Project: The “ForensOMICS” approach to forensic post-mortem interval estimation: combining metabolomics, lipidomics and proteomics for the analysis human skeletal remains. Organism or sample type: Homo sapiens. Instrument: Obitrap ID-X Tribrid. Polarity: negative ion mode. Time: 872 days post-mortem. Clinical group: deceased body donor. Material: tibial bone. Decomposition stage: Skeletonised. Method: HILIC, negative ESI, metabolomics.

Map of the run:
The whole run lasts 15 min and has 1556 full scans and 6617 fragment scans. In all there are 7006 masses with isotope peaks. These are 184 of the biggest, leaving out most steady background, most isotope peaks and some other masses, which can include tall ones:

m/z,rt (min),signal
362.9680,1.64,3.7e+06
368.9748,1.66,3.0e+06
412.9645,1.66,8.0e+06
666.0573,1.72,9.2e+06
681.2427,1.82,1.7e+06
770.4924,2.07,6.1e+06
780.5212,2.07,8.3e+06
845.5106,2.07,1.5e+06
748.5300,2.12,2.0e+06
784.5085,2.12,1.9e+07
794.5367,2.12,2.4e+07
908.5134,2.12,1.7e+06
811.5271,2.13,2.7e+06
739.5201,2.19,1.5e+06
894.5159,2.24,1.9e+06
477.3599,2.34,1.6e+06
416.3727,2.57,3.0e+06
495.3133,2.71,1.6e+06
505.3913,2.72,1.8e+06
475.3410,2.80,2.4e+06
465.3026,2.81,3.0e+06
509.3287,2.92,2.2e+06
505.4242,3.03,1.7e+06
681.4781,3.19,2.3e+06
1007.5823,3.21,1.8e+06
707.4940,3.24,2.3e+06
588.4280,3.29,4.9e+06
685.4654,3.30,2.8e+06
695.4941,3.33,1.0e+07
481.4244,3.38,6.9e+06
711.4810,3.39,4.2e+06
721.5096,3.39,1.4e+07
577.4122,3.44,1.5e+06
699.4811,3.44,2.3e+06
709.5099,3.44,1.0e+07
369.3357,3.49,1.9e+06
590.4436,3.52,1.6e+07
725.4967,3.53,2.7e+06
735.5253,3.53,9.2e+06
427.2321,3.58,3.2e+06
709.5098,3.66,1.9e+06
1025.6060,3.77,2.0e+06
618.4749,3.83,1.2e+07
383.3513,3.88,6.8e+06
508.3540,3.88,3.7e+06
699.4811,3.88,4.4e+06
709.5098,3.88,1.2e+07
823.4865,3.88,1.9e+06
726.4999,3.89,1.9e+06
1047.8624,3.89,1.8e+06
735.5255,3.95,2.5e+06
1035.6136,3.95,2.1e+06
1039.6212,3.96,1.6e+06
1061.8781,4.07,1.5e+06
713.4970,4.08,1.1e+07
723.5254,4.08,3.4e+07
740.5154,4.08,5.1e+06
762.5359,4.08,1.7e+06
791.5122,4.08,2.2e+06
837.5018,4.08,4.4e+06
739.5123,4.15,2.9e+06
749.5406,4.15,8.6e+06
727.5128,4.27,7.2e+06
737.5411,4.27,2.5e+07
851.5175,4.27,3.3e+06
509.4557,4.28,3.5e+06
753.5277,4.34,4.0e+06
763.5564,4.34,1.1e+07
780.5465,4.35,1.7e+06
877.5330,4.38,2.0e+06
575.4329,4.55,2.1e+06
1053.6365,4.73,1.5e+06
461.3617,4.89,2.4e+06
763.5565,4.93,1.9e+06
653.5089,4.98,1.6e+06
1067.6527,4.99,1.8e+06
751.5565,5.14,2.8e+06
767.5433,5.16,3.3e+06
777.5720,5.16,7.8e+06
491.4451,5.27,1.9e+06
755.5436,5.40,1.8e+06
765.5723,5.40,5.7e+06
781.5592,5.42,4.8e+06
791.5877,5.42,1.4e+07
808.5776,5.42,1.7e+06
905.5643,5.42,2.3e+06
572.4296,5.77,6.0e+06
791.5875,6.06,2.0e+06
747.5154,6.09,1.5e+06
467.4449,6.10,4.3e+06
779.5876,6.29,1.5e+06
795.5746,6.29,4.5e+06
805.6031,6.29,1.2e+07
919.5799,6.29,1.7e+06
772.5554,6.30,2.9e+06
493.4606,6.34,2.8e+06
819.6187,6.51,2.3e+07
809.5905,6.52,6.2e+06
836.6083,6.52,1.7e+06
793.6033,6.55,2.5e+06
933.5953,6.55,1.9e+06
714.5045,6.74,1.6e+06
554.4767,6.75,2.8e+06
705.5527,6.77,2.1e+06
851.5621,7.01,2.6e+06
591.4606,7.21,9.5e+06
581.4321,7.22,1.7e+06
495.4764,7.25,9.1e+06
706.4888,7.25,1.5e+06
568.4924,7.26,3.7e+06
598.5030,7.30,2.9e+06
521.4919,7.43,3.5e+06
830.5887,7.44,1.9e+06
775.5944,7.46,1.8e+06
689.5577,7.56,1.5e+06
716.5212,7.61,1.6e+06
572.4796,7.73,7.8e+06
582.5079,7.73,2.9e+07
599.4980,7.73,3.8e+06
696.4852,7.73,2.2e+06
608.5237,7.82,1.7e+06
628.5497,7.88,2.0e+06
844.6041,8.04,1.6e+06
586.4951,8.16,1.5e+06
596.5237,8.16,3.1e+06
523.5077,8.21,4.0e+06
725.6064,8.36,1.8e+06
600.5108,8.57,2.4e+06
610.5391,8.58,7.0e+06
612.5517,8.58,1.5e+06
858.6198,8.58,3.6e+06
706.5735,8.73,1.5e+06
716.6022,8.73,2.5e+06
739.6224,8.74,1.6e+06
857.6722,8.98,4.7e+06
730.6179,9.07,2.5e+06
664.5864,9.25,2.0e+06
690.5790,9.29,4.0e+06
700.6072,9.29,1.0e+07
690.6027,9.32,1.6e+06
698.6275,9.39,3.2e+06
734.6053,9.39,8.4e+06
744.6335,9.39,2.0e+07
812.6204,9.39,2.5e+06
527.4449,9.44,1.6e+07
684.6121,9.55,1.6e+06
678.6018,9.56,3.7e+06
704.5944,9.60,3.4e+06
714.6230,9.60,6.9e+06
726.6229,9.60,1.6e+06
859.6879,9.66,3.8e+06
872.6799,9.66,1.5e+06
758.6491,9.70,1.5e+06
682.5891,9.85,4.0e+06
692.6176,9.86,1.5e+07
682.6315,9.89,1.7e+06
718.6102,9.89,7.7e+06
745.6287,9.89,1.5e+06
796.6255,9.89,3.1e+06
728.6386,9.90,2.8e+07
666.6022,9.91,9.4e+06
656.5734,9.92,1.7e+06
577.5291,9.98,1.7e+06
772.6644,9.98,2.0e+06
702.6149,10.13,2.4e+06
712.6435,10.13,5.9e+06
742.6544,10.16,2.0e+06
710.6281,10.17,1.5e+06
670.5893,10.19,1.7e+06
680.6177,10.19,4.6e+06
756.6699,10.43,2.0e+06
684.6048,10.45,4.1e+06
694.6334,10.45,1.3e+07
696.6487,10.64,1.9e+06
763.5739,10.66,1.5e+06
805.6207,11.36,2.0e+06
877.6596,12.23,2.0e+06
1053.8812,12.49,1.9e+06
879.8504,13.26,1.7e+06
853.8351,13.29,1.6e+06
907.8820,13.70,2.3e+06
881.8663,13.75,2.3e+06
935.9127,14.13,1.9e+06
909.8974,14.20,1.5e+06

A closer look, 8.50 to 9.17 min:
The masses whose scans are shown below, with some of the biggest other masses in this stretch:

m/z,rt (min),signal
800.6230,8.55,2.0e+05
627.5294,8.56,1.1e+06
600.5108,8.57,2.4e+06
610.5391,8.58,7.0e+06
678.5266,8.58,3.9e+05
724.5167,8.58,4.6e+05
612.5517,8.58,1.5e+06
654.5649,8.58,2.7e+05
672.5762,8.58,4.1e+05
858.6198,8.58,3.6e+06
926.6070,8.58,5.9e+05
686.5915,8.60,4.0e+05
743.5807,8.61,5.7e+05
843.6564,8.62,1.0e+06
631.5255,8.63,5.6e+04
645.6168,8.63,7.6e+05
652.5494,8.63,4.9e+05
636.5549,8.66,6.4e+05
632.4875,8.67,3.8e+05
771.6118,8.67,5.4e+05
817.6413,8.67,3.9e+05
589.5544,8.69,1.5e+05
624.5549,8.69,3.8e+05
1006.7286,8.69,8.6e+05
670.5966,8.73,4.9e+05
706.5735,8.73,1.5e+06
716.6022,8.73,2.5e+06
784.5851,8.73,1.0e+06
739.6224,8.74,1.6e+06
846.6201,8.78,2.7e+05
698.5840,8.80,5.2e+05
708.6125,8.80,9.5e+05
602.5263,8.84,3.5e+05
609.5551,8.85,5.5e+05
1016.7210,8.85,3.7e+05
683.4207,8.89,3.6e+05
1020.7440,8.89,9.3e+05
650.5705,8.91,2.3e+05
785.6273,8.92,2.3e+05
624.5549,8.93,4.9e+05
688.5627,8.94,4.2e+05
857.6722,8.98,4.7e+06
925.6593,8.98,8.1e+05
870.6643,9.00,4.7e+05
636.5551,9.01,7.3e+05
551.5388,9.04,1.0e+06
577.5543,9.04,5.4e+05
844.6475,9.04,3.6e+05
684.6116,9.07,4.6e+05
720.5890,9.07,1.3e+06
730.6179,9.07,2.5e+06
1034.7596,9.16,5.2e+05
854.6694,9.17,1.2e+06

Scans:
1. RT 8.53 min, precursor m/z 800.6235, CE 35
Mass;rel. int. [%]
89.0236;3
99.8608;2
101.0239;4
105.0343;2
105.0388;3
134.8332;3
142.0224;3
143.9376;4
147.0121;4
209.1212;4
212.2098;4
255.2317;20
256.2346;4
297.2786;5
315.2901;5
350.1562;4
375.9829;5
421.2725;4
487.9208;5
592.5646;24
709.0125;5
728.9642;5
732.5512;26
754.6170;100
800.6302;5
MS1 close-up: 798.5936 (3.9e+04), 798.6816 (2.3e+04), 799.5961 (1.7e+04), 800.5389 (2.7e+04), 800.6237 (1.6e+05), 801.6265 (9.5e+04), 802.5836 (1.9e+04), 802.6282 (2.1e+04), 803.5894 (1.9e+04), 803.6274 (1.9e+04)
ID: The ion is C45H86NO10-. (p = 0.97).
Peak assignments: 800.6302 C45H86NO10- precursor; 754.6170 C44H84NO8- (CH2O2 lost); 732.5512 C44H76O8-•; 592.5646 C38H74NO3-; 421.2725 C28H37O3-; 297.2786 C19H37O2-; 255.2317 C16H31O2-

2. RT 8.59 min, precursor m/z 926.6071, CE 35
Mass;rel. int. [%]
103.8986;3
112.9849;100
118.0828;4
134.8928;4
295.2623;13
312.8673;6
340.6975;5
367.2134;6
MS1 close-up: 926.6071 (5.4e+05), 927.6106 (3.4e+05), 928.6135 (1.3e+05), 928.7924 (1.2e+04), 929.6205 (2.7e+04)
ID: The ion is C48H90NNaO12P-. This ion alone may not settle the call. (p = 0.90).
Peak assignments: 295.2623 C19H35O2-; 112.9849 C2H2NaO4-

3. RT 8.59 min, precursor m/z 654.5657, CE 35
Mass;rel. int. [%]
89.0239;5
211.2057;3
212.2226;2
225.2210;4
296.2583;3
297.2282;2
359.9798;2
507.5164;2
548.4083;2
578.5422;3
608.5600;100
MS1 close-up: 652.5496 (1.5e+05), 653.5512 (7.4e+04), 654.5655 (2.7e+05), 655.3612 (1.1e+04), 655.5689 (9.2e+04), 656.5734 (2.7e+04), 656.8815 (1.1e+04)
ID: The ion is C39H76NO6-. (p = 1.00).
Peak assignments: 608.5600 C38H74NO4- (CH2O2 lost); 225.2210 C15H29O-; 89.0239 C3H5O3-

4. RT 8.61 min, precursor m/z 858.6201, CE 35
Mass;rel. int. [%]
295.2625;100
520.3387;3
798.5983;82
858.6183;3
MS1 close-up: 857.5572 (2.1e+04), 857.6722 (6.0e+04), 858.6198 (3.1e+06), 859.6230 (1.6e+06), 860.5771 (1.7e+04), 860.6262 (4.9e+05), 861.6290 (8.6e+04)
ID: [M+HCOO]- of PC 19:1_19:1, C46H88NO8P (rule-based lipid annotation).
Peak assignments: 858.6183 C47H89NO10P- precursor; 798.5983 C45H85NO8P- (C2H4O2 lost); 295.2625 C19H35O2-

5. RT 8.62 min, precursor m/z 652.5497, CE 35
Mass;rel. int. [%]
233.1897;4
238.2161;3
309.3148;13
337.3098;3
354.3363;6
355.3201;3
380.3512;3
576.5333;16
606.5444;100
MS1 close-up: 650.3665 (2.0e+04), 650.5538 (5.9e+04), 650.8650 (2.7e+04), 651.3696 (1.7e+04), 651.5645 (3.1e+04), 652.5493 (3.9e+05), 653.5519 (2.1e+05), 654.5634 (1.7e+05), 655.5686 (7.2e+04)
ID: The ion is C39H74NO6-. (p = 1.00).
Peak assignments: 606.5444 C38H72NO4- (CH2O2 lost); 576.5333 C37H70NO3- (C2H4O3 lost); 354.3363 C22H44NO2-; 309.3148 C21H41O-; 233.1897 C16H25O-

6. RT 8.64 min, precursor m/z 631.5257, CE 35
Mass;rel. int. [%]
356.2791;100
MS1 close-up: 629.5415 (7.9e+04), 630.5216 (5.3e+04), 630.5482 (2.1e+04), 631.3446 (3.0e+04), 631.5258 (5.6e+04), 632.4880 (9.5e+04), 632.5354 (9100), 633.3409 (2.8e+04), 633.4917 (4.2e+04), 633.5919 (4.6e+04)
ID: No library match. Formula candidates: C35H71N2O7- 0.14.

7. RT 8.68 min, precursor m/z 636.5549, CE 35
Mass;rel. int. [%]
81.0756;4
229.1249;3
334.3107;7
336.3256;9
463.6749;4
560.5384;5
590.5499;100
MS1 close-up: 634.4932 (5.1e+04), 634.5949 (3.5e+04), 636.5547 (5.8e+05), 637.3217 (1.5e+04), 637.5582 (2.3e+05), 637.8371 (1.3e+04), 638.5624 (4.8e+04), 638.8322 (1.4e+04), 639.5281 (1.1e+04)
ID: The ion is C39H74NO5-. (p = 1.00). Likely class: Fatty Acyls.
Peak assignments: 590.5499 C38H72NO3- (CH2O2 lost); 560.5384 C37H70NO2- (C2H4O3 lost); 336.3256 C22H42NO-; 334.3107 C22H40NO-

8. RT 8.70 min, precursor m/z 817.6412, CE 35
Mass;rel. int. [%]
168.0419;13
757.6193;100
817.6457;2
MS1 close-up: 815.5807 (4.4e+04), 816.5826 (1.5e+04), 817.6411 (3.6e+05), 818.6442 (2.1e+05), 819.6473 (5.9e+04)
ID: SM 39:1;O2, C44H89N2O6P, [M+HCOO]-; sphingomyelin by its class-specific fragments.
Peak assignments: 817.6457 C45H90N2O8P- precursor; 757.6193 C43H86N2O6P- (C2H4O2 lost); 168.0419 C4H11NO4P-

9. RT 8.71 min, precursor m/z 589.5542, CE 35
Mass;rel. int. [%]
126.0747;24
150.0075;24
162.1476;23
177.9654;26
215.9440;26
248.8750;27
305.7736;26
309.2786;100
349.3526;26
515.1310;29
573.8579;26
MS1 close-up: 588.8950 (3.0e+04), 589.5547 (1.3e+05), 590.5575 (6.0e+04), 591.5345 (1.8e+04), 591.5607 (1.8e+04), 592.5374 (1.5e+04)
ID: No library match. Formula candidates: C39H73O3- 0.13.

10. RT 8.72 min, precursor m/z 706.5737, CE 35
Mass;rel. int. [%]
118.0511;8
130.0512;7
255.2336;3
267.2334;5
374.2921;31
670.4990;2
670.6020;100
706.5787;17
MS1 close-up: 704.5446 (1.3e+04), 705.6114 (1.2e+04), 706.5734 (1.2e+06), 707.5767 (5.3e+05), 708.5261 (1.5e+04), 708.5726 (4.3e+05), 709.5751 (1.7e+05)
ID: Best ion formula, uncertain: C40H81ClNO6-. This ion alone may not settle the call.

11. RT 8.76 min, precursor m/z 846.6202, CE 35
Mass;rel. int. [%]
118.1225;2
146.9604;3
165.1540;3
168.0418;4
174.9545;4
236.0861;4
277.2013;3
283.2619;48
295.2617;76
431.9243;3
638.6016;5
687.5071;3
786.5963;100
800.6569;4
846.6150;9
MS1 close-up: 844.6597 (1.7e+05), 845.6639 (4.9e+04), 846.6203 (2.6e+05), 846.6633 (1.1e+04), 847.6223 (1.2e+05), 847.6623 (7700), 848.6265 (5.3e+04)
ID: Level 3: PC 18:0_19:1 | C45H88NO8P | [M+HCOO]-.
Peak assignments: 846.6150 C46H89NO10P- precursor; 786.5963 C44H85NO8P- (C2H4O2 lost); 295.2617 C19H35O2-; 283.2619 C18H35O2-

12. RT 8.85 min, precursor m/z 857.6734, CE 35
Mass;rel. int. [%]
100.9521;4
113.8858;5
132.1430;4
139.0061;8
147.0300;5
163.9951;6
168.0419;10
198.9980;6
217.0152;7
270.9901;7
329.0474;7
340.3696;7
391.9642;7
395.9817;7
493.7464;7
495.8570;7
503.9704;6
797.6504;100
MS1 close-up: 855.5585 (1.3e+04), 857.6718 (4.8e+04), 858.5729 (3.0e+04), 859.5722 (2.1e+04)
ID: Fragments are those of a sphingomyelin. Mass fits SM 42:2;O2, C47H93N2O6P, as [M+HCOO]-.
Peak assignments: 797.6504 C46H90N2O6P- (C2H4O2 lost); 168.0419 C4H11NO4P-; 147.0300 C5H7O5-

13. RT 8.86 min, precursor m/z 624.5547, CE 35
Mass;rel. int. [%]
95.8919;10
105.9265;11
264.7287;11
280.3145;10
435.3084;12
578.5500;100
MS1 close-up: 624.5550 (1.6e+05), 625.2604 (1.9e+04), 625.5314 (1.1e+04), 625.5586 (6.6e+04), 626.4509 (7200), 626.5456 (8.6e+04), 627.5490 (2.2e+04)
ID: The ion is C38H74NO5-. (p = 0.94). Likely class: Sphingolipids.
Peak assignments: 578.5500 C37H72NO3- (CH2O2 lost)

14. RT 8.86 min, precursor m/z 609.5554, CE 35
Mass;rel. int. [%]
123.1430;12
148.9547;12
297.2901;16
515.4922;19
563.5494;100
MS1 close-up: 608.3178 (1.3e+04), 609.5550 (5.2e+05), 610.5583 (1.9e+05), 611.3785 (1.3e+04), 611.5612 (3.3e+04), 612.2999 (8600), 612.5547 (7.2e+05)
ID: The ion is C37H73N2O4-. (p = 0.99). Likely class: Fatty Acyls.
Peak assignments: 563.5494 C36H71N2O2- (CH2O2 lost); 515.4922 C34H63N2O-; 297.2901 C18H37N2O-

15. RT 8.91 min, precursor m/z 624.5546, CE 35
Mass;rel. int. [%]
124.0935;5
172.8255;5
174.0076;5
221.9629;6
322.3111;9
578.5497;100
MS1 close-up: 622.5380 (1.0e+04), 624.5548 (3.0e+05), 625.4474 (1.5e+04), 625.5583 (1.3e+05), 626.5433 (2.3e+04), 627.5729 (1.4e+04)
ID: The ion is C38H74NO5-. (p = 0.98). Likely class: Sphingolipids.
Peak assignments: 578.5497 C37H72NO3- (CH2O2 lost)

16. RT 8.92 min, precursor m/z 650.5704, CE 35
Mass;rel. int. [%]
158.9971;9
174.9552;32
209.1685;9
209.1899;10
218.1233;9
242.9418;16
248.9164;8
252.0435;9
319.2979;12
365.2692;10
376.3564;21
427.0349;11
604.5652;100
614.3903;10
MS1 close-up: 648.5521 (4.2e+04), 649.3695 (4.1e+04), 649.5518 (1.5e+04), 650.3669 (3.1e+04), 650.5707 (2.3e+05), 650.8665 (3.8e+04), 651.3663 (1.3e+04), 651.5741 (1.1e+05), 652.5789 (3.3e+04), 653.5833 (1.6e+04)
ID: Best ion formula, uncertain: C40H76NO5-. (p = 0.77).
Peak assignments: 604.5652 C39H74NO3- (CH2O2 lost); 376.3564 C25H46NO-; 209.1899 C14H25O-

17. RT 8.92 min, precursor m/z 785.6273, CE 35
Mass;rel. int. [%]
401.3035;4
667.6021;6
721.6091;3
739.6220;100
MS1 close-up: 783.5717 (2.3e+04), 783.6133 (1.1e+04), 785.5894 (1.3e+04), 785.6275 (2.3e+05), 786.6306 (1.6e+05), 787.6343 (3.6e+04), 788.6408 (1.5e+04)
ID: The ion is C49H85O7-. (p = 0.99).
Peak assignments: 739.6220 C48H83O5- (CH2O2 lost)

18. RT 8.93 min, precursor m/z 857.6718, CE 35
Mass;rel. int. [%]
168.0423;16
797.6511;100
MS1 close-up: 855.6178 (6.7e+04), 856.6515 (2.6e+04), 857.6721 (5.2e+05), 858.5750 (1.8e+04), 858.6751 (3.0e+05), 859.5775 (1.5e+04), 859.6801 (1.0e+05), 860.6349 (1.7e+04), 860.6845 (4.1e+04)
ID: Lipid SM 42:2;O2 (C47H93N2O6P, [M+HCOO]-); chains and positions are not fixed. (p = 0.99).
Peak assignments: 797.6511 C46H90N2O6P- (C2H4O2 lost); 168.0423 C4H11NO4P-

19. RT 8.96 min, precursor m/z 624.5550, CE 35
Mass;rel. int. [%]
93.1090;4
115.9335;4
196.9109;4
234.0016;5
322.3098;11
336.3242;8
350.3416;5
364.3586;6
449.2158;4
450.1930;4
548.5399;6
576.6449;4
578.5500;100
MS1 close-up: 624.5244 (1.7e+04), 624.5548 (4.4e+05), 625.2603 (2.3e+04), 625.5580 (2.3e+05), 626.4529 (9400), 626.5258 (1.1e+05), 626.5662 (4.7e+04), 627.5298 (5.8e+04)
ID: The ion is C38H74NO5-. (p = 1.00). Likely class: Sphingolipids.
Peak assignments: 578.5500 C37H72NO3- (CH2O2 lost); 548.5399 C36H70NO2- (C2H4O3 lost); 350.3416 C23H44NO-; 322.3098 C21H40NO-

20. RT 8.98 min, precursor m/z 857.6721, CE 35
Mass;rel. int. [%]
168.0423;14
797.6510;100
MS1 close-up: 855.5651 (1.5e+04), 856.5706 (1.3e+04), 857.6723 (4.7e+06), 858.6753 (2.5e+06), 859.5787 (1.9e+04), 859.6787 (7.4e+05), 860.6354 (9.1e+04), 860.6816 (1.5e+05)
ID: Lipid SM 42:2;O2 (C47H93N2O6P, [M+HCOO]-); chains and positions are not fixed. (p = 0.99).
Peak assignments: 797.6510 C46H90N2O6P- (C2H4O2 lost); 168.0423 C4H11NO4P-

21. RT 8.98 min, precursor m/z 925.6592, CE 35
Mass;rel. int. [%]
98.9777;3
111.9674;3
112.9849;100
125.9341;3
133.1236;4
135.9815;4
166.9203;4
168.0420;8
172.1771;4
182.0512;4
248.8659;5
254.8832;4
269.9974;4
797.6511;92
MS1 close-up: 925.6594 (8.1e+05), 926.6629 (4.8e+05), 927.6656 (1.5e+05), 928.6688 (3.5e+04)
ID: Appears at about the same time as scan 12, and the two masses fit one molecule, C47H93N2O6P, as [M+HCOO]- there and [M+HCOO+HCOONa]- here. So this ion is probably C49H95N2NaO10P-.
Peak assignments: 797.6511 C46H90N2O6P- (C3H5NaO4 lost); 133.1236 C7H17O2-; 112.9849 C2H2NaO4-

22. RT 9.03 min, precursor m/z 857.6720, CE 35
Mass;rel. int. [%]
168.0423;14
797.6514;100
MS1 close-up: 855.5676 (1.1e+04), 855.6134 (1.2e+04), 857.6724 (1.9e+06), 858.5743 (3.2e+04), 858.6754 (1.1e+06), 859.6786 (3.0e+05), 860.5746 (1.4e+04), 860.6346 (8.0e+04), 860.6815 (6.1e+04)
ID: Lipid SM 42:2;O2 (C47H93N2O6P, [M+HCOO]-); chains and positions are not fixed. (p = 0.99).
Peak assignments: 797.6514 C46H90N2O6P- (C2H4O2 lost); 168.0423 C4H11NO4P-

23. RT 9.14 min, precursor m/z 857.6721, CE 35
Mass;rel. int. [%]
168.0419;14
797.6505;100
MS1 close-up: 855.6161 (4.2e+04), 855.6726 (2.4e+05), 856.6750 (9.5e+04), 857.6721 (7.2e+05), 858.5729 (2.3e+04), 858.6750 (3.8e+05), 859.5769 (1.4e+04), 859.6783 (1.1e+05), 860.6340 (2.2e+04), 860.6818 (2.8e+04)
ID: Lipid SM 42:2;O2 (C47H93N2O6P, [M+HCOO]-); chains and positions are not fixed. (p = 0.99).
Peak assignments: 797.6505 C46H90N2O6P- (C2H4O2 lost); 168.0419 C4H11NO4P-

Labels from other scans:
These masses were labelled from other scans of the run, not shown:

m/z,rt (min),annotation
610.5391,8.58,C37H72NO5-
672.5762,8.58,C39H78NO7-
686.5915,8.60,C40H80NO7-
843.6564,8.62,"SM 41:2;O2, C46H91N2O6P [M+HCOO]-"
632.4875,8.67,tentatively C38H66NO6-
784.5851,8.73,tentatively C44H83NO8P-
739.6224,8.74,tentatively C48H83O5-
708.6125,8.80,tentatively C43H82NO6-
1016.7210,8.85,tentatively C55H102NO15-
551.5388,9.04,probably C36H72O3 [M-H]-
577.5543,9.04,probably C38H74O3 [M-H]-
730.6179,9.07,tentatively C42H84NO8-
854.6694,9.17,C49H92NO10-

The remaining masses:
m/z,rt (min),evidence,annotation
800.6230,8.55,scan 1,C45H86NO10-
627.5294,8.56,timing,probably [M+NO3]- of the molecule that gives 610.5391 (C36H71NO3)
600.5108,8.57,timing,probably [M+Cl]- of the molecule that gives 610.5391 (C36H71NO3)
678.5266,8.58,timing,probably [M+HCOO+HCOONa]- of the molecule that gives 610.5391 (C36H71NO3)
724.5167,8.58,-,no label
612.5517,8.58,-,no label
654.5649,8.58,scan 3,C39H76NO6-
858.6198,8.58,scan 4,"PC 19:1_19:1, C46H88NO8P [M+HCOO]-"
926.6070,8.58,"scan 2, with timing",probably [M+HCOO+HCOONa]- of the molecule that gives 858.6198 (PC 19:1_19:1)
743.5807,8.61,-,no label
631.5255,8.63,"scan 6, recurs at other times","no label (perhaps background, or a peak's tail)"
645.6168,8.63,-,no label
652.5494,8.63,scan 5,C39H74NO6-
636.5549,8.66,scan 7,C39H74NO5-
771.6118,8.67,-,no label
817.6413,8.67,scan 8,"SM 39:1;O2, C44H89N2O6P [M+HCOO]-"
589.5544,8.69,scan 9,no label
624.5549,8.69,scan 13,C38H74NO5-
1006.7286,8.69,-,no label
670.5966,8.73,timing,probably [M-H]- of the molecule that gives 706.5735 (tentatively C40H81NO6)
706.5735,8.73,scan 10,"tentatively C40H81ClNO6-, which with 670.5966 and 716.6022 fits [M+Cl]- of C40H81NO6"
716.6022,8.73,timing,probably [M+HCOO]- of the molecule that gives 706.5735 (tentatively C40H81NO6)
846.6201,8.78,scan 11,"PC 18:0_19:1, C45H88NO8P [M+HCOO]-"
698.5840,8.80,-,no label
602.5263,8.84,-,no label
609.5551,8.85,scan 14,C37H73N2O4-
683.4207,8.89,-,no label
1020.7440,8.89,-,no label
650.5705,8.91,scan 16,tentatively C40H76NO5-
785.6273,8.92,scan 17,C49H85O7-
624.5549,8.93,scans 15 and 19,C38H74NO5-
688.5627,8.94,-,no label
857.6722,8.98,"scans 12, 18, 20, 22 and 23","SM 42:2;O2, C47H93N2O6P [M+HCOO]-"
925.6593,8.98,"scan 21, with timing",probably [M+HCOO+HCOONa]- of the molecule that gives 857.6722 (SM 42:2;O2)
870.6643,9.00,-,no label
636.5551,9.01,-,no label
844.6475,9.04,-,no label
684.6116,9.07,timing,probably [M-H]- of the molecule that gives 730.6179 (tentatively C41H83NO6)
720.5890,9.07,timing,probably [M+Cl]- of the molecule that gives 730.6179 (tentatively C41H83NO6)
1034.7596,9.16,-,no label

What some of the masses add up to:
- At 8.58 min, 4 masses probably come from one molecule, C36H71NO3: 610.5391 [M+HCOO]-, 600.5108 [M+Cl]-, 627.5294 [M+NO3]- and 678.5266 [M+HCOO+HCOONa]-.
- At 8.58 min, 2 masses probably come from one molecule, PC 19:1_19:1 (C46H88NO8P): 858.6198 [M+HCOO]- and 926.6070 [M+HCOO+HCOONa]-.
- At 8.73 min, 3 masses probably come from one molecule, C40H81NO6: 706.5735 [M+Cl]-, 670.5966 [M-H]- and 716.6022 [M+HCOO]-.
- At 8.98 min, 2 masses probably come from one molecule, SM 42:2;O2 (C47H93N2O6P): 857.6722 [M+HCOO]- and 925.6593 [M+HCOO+HCOONa]-.
- At 9.07 min, 3 masses probably come from one molecule, C41H83NO6: 730.6179 [M+HCOO]-, 684.6116 [M-H]- and 720.5890 [M+Cl]-.